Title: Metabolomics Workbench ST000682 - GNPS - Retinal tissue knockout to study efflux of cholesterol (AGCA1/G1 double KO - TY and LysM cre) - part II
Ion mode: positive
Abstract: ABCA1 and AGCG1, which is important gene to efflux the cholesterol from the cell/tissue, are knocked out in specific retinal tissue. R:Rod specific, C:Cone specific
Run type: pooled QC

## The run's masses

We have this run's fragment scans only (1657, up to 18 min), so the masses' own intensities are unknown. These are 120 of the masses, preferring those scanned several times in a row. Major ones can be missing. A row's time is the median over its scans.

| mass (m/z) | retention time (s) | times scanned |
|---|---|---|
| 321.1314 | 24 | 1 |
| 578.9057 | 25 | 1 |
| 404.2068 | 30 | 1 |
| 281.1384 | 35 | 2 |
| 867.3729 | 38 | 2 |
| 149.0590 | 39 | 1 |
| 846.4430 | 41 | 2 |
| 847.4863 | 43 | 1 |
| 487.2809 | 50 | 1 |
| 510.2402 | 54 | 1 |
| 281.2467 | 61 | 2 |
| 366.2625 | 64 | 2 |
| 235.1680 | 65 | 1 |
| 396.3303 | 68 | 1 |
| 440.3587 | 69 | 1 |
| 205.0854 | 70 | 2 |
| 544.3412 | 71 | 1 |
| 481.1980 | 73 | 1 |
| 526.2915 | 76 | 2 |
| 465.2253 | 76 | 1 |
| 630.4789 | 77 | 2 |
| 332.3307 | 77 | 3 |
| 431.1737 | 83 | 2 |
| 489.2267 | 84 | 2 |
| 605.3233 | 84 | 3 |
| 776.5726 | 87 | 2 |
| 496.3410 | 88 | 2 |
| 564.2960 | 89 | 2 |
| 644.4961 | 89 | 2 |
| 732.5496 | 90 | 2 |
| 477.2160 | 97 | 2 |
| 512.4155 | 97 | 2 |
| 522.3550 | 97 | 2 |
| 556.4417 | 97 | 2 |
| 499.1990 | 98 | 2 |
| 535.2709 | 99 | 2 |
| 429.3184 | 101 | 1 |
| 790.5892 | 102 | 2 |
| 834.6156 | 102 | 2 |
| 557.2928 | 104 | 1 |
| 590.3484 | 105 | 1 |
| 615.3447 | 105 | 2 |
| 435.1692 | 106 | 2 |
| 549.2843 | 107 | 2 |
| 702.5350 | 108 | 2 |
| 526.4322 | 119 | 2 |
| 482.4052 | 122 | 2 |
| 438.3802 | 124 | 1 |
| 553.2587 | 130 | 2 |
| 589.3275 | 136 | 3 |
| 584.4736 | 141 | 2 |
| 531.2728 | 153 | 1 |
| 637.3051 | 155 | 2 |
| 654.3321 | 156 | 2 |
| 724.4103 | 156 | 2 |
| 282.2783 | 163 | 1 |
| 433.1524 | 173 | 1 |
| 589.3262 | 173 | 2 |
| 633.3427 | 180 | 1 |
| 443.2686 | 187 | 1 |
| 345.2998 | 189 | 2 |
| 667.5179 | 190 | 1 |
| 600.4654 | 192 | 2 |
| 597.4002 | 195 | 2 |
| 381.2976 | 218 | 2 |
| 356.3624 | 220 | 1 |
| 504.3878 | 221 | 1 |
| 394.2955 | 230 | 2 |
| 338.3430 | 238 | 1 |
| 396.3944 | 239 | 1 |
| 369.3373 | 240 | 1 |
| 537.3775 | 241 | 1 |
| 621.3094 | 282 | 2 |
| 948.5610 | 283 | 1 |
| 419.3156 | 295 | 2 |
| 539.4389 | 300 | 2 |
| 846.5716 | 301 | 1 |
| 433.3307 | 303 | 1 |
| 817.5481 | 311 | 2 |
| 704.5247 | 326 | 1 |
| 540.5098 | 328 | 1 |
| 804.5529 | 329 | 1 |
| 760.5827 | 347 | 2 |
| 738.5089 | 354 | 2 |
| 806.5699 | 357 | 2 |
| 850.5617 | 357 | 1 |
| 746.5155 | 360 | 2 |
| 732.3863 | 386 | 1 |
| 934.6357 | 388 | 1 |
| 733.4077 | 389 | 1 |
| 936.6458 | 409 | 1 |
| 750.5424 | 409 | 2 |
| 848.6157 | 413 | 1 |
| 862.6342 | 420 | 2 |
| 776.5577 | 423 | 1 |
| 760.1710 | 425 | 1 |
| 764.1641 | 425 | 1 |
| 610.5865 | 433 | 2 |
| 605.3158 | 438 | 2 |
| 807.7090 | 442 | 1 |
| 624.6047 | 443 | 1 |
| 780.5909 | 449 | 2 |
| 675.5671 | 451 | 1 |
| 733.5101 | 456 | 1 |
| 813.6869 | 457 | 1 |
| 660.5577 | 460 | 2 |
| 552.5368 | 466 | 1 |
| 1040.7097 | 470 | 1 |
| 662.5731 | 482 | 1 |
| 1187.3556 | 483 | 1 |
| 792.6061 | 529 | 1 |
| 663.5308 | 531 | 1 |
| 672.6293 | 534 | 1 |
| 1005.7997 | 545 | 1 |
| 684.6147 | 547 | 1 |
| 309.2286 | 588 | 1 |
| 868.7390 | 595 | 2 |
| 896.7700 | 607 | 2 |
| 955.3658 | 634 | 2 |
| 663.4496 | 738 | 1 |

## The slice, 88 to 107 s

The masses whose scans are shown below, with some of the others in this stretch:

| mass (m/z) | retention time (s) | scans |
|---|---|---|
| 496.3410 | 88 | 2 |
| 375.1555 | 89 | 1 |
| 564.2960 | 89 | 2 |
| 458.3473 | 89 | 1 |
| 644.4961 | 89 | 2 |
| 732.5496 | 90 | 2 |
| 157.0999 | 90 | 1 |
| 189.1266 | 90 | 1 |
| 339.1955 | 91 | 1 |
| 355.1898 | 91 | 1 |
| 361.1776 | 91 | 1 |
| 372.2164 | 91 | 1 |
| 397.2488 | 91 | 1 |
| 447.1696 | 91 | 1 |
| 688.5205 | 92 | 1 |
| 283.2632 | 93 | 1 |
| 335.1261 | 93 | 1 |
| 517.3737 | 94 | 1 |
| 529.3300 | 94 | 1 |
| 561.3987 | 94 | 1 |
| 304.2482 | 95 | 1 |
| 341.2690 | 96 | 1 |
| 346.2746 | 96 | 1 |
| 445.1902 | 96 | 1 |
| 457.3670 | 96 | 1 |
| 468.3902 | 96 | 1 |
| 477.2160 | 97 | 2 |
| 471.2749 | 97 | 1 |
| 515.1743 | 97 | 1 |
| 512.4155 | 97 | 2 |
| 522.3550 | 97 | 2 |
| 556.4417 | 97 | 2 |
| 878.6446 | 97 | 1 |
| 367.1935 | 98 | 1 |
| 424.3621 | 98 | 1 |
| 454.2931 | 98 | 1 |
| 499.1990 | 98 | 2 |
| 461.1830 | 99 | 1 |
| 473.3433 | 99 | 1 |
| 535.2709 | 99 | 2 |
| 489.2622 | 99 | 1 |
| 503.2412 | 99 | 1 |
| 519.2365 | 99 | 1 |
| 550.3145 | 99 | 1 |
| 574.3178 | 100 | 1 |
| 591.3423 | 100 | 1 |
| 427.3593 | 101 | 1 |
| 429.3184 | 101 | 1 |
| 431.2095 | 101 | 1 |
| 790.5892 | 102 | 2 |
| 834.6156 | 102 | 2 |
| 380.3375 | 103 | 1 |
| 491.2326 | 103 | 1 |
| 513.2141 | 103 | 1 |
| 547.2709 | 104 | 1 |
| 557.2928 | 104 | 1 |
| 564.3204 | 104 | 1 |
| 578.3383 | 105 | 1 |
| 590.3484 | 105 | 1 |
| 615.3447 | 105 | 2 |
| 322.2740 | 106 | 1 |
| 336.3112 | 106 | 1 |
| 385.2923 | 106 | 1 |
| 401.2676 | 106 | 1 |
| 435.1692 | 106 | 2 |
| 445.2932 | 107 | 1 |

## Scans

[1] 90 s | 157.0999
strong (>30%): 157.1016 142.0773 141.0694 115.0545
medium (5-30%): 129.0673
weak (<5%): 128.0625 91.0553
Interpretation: Composition C12H13+; not identified further.
Peak assignments:
115.0545: C9H7+
141.0694: C11H9+
142.0773: C11H10+•
157.1016: C12H13+ precursor

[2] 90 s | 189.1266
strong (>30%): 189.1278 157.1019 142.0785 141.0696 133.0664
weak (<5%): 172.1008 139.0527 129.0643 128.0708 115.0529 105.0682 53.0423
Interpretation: Composition C13H17O+; not identified further. A better scan would help confirm this.
Candidates for C13H16O [M+H]+, with the chance of each:
1-(4-ethylphenyl)-3-methylbut-2-en-1-one, CCc1ccc(C(=O)C=C(C)C)cc1: 10%
something else: 90%
Peak assignments:
141.0696: C11H9+
142.0785: C11H10+•
157.1019: C12H13+
189.1278: C13H17O+ precursor

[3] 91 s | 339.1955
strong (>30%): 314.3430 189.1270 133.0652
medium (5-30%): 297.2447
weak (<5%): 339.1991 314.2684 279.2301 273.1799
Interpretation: Ion formula probably C22H27O3+.
Peak assignments:
133.0652: C9H9O+
189.1270: C13H17O+
339.1991: C22H27O3+ precursor

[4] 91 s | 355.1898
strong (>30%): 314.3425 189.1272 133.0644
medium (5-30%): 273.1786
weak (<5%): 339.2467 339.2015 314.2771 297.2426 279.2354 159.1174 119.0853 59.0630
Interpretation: Ion formula probably C22H27O4+.
Peak assignments:
133.0644: C9H9O+
159.1174: C12H15+
189.1272: C13H17O+

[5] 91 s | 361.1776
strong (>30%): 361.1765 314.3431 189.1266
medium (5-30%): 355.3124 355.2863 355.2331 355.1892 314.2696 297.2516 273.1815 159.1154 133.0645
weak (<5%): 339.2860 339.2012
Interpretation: Ion formula probably C22H26NaO3+. Another ion of the same compound would help confirm this.
Peak assignments:
133.0645: C9H9O+
361.1765: C22H26NaO3+ precursor

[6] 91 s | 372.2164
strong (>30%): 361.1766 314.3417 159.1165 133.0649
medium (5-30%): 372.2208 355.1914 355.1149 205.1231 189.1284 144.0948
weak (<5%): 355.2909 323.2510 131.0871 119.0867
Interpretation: C22H30NO4+; most likely C22H26O4 as [M+NH4]+. No structure assigned.
Peak assignments:
133.0649: C9H9O+
159.1165: C12H15+
189.1284: C13H17O+
205.1231: C13H17O2+
355.1914: C22H27O4+
372.2208: C22H30NO4+ precursor

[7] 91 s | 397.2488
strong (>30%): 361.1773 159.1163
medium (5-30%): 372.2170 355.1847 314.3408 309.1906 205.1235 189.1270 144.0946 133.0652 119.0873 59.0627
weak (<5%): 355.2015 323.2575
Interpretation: C24H33N2O3+; most likely C24H32N2O3 as [M+H]+. No structure assigned.
Peak assignments:
133.0652: C9H9O+
159.1163: C12H15+
189.1270: C13H17O+
205.1235: C13H17O2+
355.2015: C21H27N2O3+

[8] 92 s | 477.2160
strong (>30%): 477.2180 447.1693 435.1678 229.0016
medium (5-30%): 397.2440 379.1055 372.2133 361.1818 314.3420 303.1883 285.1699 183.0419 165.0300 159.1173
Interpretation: Ion formula probably C22H39O7P2+.
Peak assignments:
159.1173: C12H15+
229.0016: C5H11O6P2+
379.1055: C15H25O7P2+
435.1678: C19H33O7P2+
447.1693: C20H33O7P2+
477.2180: C22H39O7P2+ precursor

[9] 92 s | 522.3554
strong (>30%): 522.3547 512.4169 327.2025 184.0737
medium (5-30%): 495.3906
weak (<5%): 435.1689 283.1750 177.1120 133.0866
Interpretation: Composition C26H53NO7P+; not identified further.

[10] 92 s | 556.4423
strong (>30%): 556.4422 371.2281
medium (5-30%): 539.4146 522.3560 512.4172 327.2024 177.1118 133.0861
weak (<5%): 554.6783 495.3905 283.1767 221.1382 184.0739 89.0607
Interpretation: [M+NH4]+ of C28H58O9; a weak lead is Octaethylene glycol monododecyl ether, CCCCCCCCCCCCOCCOCCOCCOCCOCCOCCOCCOCCO or something close to it. Likely class: Organooxygen compounds.
Peak assignments:
89.0607: C4H9O2+
133.0861: C6H13O3+
177.1118: C8H17O4+
221.1382: C10H21O5+
327.2024: C14H31O8+
371.2281: C16H35O9+
539.4146: C28H59O9+
556.4422: C28H62NO9+ precursor

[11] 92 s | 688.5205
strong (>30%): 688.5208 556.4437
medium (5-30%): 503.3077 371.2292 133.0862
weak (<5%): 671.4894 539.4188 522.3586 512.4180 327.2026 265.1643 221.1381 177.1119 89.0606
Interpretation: Ion formula probably C34H74NO12+.
Candidates for C34H70O12 [M+NH4]+, with the chance of each:
CCCCCCCCCCCCOCCOCCOCCOCCOCCOCCOCCOCCOCCOCCOCCO: 10%
something else: 90%
Peak assignments:
89.0606: C4H9O2+
133.0862: C6H13O3+
177.1119: C8H17O4+
371.2292: C16H35O9+
503.3077: C22H47O12+
688.5208: C34H74NO12+ precursor

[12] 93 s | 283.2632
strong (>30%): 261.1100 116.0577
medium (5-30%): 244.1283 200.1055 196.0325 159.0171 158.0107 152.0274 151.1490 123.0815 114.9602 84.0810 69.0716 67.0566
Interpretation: By mass alone: 151.1490 C11H19+.

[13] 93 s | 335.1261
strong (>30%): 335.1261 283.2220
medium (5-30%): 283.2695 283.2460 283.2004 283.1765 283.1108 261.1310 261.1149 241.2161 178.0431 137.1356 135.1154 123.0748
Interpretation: Composition C19H20NaO4+; not identified further. Another ion of the same compound would help confirm this.

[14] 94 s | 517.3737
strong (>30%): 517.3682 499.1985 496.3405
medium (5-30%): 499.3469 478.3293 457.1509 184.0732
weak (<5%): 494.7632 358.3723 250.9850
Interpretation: Ion formula probably C26H54NaO8+. A better scan would help confirm this.

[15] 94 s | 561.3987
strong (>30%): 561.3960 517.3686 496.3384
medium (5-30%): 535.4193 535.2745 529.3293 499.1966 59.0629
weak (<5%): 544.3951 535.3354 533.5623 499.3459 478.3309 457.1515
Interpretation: Elutes with scan 10, and the two masses fit one molecule, C28H58O9, as [M+NH4]+ there and [M+Na]+ here. So this ion is probably C28H58NaO9+.
Candidates for C28H58O9 [M+Na]+, with the chance of each:
Octaethylene glycol monododecyl ether, CCCCCCCCCCCCOCCOCCOCCOCCOCCOCCOCCOCCO: 47%
something else: 53%
Peak assignments:
517.3686: C26H54NaO8+
561.3960: C28H58NaO9+ precursor

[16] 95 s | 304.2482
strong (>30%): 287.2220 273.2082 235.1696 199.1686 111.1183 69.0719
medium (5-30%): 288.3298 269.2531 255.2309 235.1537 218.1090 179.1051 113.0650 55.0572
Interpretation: Ion formula probably C16H34NO4+. A better scan would help confirm this.

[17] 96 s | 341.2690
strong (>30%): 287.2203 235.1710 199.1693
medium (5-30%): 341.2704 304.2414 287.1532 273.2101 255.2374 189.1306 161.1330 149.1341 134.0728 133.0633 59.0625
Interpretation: Ion formula probably C20H37O4+.
Candidates for C20H36O4 [M+H]+, with the chance of each:
3-(5-cyclopropylpentanoyloxy)-2-methylundecanoic acid, CCCCCCCCC(OC(=O)CCCCC1CC1)C(C)C(=O)O: 10%
something else: 90%
Peak assignments:
134.0728: C9H10O+•
161.1330: C12H17+
199.1693: C12H23O2+
287.2203: C16H31O4+
304.2414: C20H32O2+•
341.2704: C20H37O4+ precursor

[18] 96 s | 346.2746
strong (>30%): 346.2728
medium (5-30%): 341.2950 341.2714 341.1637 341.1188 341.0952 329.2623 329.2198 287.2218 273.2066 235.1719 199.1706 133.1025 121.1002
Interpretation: Ion formula probably C22H36NO2+.

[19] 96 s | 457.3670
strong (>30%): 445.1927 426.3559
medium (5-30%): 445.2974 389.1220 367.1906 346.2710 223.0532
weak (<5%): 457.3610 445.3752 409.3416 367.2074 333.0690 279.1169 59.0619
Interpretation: Ion formula probably C30H49O3+. Much of the strong signal is not assigned to this ion.

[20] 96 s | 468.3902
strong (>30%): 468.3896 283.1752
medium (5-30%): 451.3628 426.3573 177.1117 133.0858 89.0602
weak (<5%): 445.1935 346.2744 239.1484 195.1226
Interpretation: C24H54NO7+; most likely C24H50O7 as [M+NH4]+. No structure assigned. Likely class: Organooxygen compounds.
Candidates for C24H50O7 [M+NH4]+, with the chance of each:
Hexaethylene glycol monododecyl ether, CCCCCCCCCCCCOCCOCCOCCOCCOCCOCCO: 45%
CCCCCCCCCCC(C)OCCOCCOCCOCCOCCOCCO (in silico): 4%
CCCCCCCC(CCCC)OCCOCCOCCOCCOCCOCCO: 3%
something else: 48%
Peak assignments:
283.1752: C12H27O7+
451.3628: C24H51O7+
468.3896: C24H54NO7+ precursor

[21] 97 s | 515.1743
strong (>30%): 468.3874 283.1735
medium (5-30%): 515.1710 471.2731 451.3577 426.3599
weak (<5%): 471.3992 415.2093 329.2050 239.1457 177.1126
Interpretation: Ion formula probably C22H38KO7P2+. Another ion of the same compound would help confirm this. Much of the strong signal is not assigned to this ion.

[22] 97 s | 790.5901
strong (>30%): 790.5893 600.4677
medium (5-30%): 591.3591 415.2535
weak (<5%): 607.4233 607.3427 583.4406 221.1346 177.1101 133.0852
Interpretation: Ion formula probably C39H84NO14+. This spectrum alone may not be enough to confirm it.

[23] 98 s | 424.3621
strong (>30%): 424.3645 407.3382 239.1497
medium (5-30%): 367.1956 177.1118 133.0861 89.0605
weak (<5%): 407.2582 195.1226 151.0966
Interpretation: Likely Laureth-5, CCCCCCCCCCCCOCCOCCOCCOCCOCCO or a close isomer (C22H46O6, [M+NH4]+). Likely class: Organooxygen compounds.
Peak assignments:
239.1497: C10H23O6+
407.3382: C22H47O6+
424.3645: C22H50NO6+ precursor

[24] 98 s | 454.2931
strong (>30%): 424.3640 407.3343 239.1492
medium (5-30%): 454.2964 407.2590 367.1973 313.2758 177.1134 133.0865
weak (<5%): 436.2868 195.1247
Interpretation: Composition C21H45NO7P+; not identified further. Much of the strong signal is not assigned to this ion.

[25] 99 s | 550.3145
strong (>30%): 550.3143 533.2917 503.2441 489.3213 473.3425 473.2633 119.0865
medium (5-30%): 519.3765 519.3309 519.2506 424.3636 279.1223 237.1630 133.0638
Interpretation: By mass alone: 119.0865 C9H11+.

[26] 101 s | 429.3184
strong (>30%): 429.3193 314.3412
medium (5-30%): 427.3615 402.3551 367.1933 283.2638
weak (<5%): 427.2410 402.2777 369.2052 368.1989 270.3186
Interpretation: Elutes with scan 23, and together they fit one molecule, C22H46O6, as [M+NH4]+ there and [M+Na]+ here. The ion is then C22H46NaO6+.

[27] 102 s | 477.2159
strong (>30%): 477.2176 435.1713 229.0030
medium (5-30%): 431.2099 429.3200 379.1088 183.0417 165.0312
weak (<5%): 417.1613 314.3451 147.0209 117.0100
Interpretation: Ion formula probably C22H39O7P2+.
Peak assignments:
147.0209: C5H8O3P+
165.0312: C5H10O4P+
229.0030: C5H11O6P2+
379.1088: C15H25O7P2+
431.2099: C21H37O5P2+
435.1713: C19H33O7P2+
477.2176: C22H39O7P2+ precursor

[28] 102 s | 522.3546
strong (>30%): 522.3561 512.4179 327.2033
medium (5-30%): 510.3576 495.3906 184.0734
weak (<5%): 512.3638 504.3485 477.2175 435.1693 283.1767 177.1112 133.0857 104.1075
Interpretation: Composition C26H53NO7P+; not identified further.

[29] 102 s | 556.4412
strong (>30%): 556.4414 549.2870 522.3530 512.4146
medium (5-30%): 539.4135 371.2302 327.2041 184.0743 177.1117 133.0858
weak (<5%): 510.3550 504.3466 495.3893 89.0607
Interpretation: C28H62NO9+; most likely C28H58O9 as [M+NH4]+. No structure assigned.

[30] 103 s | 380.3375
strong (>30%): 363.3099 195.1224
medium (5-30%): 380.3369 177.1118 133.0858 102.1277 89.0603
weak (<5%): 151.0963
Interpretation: Likely 3,6,9,12-Tetraoxatetracosan-1-ol, CCCCCCCCCCCCOCCOCCOCCOCCO or a close isomer (C20H42O5, [M+NH4]+). Likely class: Organooxygen compounds.
Peak assignments:
151.0963: C6H15O4+
195.1224: C8H19O5+
363.3099: C20H43O5+
380.3369: C20H46NO5+ precursor

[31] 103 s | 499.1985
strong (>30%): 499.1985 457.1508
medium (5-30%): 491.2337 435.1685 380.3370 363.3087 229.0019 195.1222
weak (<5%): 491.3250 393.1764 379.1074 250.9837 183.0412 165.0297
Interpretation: Ion formula probably C22H38NaO7P2+. Another ion of the same compound would help confirm this.
Peak assignments:
165.0297: C3H11NaO4P+
457.1508: C19H32NaO7P2+
499.1985: C22H38NaO7P2+ precursor

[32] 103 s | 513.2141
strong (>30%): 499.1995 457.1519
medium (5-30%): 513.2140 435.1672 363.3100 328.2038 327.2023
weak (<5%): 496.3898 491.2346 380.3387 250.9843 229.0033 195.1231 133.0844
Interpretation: Neutral losses: C4H8 to 457.1519, C6H6 to 435.1672.

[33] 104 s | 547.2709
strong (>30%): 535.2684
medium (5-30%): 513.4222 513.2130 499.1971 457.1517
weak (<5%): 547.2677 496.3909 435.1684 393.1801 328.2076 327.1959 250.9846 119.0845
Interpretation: Ranked ion formulas (unconfirmed): C29H40KN4O4+ 0.42.

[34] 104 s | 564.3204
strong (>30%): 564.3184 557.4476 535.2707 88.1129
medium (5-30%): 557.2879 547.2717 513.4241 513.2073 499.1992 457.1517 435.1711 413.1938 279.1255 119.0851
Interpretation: By mass alone: 119.0851 C9H11+, 88.1129 C5H14N+.

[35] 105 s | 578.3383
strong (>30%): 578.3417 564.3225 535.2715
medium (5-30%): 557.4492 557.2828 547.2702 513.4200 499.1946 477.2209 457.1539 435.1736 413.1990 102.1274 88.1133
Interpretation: By mass alone: 102.1274 C6H16N+, 88.1133 C5H14N+.

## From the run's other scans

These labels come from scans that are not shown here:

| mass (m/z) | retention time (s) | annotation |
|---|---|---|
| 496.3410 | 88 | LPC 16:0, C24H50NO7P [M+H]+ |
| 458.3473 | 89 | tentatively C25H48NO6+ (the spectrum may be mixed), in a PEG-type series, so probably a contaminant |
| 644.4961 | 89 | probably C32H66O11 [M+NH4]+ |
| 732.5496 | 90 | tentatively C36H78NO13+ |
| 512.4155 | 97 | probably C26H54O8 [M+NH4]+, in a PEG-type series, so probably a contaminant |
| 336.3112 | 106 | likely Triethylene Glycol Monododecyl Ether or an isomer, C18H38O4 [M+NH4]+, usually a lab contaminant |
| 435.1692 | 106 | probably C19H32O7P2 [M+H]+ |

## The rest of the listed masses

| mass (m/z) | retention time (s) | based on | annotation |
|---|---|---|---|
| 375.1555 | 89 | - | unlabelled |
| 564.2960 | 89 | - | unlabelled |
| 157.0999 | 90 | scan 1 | C12H13+ |
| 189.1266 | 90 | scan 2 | probably C13H17O+ |
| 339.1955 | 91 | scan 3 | tentatively C22H27O3+ |
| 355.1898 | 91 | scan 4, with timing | probably [M+H]+ of the molecule that gives 372.2164 (C22H26O4) |
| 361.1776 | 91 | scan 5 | tentatively C22H26NaO3+ |
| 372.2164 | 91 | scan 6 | probably C22H26O4 [M+NH4]+ |
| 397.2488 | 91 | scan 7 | probably C24H32N2O3 [M+H]+ |
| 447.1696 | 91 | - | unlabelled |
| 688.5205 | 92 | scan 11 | tentatively C34H74NO12+ |
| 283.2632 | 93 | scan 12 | unlabelled |
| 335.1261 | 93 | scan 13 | probably C19H20NaO4+ |
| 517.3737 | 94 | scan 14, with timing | probably [M+Na]+ of the molecule that gives 512.4155 (C26H54O8), in a PEG-type series, so probably a contaminant |
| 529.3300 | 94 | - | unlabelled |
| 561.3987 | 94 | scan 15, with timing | probably [M+Na]+ of the molecule that gives 556.4417 (tentatively Octaethylene glycol monododecyl ether or an isomer), usually a lab contaminant |
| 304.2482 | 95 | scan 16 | tentatively C16H34NO4+ |
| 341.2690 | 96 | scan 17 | tentatively C20H37O4+ |
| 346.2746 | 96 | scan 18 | tentatively C22H36NO2+ |
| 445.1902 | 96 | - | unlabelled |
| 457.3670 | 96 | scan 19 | tentatively C30H49O3+ (the spectrum may be mixed) |
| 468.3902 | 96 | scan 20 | probably C24H50O7 [M+NH4]+, in a PEG-type series, so probably a contaminant |
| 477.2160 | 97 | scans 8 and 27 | tentatively C22H39O7P2+ |
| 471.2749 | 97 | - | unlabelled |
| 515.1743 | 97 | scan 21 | tentatively C22H38KO7P2+ (the spectrum may be mixed) |
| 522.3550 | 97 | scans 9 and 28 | probably C26H53NO7P+ |
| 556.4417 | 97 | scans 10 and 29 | tentatively Octaethylene glycol monododecyl ether or an isomer, C28H58O9 [M+NH4]+, usually a lab contaminant |
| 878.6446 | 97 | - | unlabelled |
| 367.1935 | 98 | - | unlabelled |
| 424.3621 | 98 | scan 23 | likely Laureth-5 or an isomer, C22H46O6 [M+NH4]+, usually a lab contaminant |
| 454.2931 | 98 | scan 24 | probably C21H45NO7P+ (the spectrum may be mixed) |
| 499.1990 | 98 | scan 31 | tentatively C22H38NaO7P2+ |
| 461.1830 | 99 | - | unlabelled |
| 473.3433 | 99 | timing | probably [M+Na]+ of the molecule that gives 468.3902 (C24H50O7), in a PEG-type series, so probably a contaminant |
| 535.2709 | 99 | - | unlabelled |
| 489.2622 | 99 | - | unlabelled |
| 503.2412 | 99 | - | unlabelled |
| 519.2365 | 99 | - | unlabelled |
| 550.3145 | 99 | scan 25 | unlabelled |
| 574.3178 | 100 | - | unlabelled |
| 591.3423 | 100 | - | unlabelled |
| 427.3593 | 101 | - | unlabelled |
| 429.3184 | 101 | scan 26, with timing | probably [M+Na]+ of the molecule that gives 424.3621 (likely Laureth-5 or an isomer), usually a lab contaminant |
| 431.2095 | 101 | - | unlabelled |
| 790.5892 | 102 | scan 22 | tentatively C39H84NO14+ |
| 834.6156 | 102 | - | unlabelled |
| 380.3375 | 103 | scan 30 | likely 3,6,9,12-Tetraoxatetracosan-1-ol or an isomer, C20H42O5 [M+NH4]+, usually a lab contaminant |
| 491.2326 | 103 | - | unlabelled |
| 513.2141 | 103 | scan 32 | unlabelled |
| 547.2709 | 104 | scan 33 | unlabelled |
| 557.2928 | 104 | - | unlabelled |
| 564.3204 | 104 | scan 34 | unlabelled |
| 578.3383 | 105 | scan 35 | unlabelled |
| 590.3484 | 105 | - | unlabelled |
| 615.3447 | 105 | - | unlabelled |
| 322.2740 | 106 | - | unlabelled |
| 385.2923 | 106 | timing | probably [M+Na]+ of the molecule that gives 380.3375 (likely 3,6,9,12-Tetraoxatetracosan-1-ol or an isomer), usually a lab contaminant |
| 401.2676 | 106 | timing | probably [M+K]+ of the molecule that gives 380.3375 (likely 3,6,9,12-Tetraoxatetracosan-1-ol or an isomer), usually a lab contaminant |
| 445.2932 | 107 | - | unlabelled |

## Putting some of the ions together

- At 91 s, 2 masses probably come from one molecule, C22H26O4: 372.2164 [M+NH4]+ and 355.1898 [M+H]+.
- At 96 s, 2 masses probably come from one molecule, C24H50O7, in a PEG-type series, so probably a contaminant: 468.3902 [M+NH4]+ and 473.3433 [M+Na]+.
- At 97 s, 2 masses probably come from one molecule, C26H54O8, in a PEG-type series, so probably a contaminant: 512.4155 [M+NH4]+ and 517.3737 [M+Na]+.
- At 97 s, 2 masses probably come from one molecule, tentatively Octaethylene glycol monododecyl ether or an isomer (C28H58O9), usually a lab contaminant: 556.4417 [M+NH4]+ and 561.3987 [M+Na]+.
- At 98 s, 2 masses probably come from one molecule, likely Laureth-5 or an isomer (C22H46O6), usually a lab contaminant: 424.3621 [M+NH4]+ and 429.3184 [M+Na]+.
- At 103 s, 3 masses probably come from one molecule, likely 3,6,9,12-Tetraoxatetracosan-1-ol or an isomer (C20H42O5), usually a lab contaminant: 380.3375 [M+NH4]+, 385.2923 [M+Na]+ and 401.2676 [M+K]+.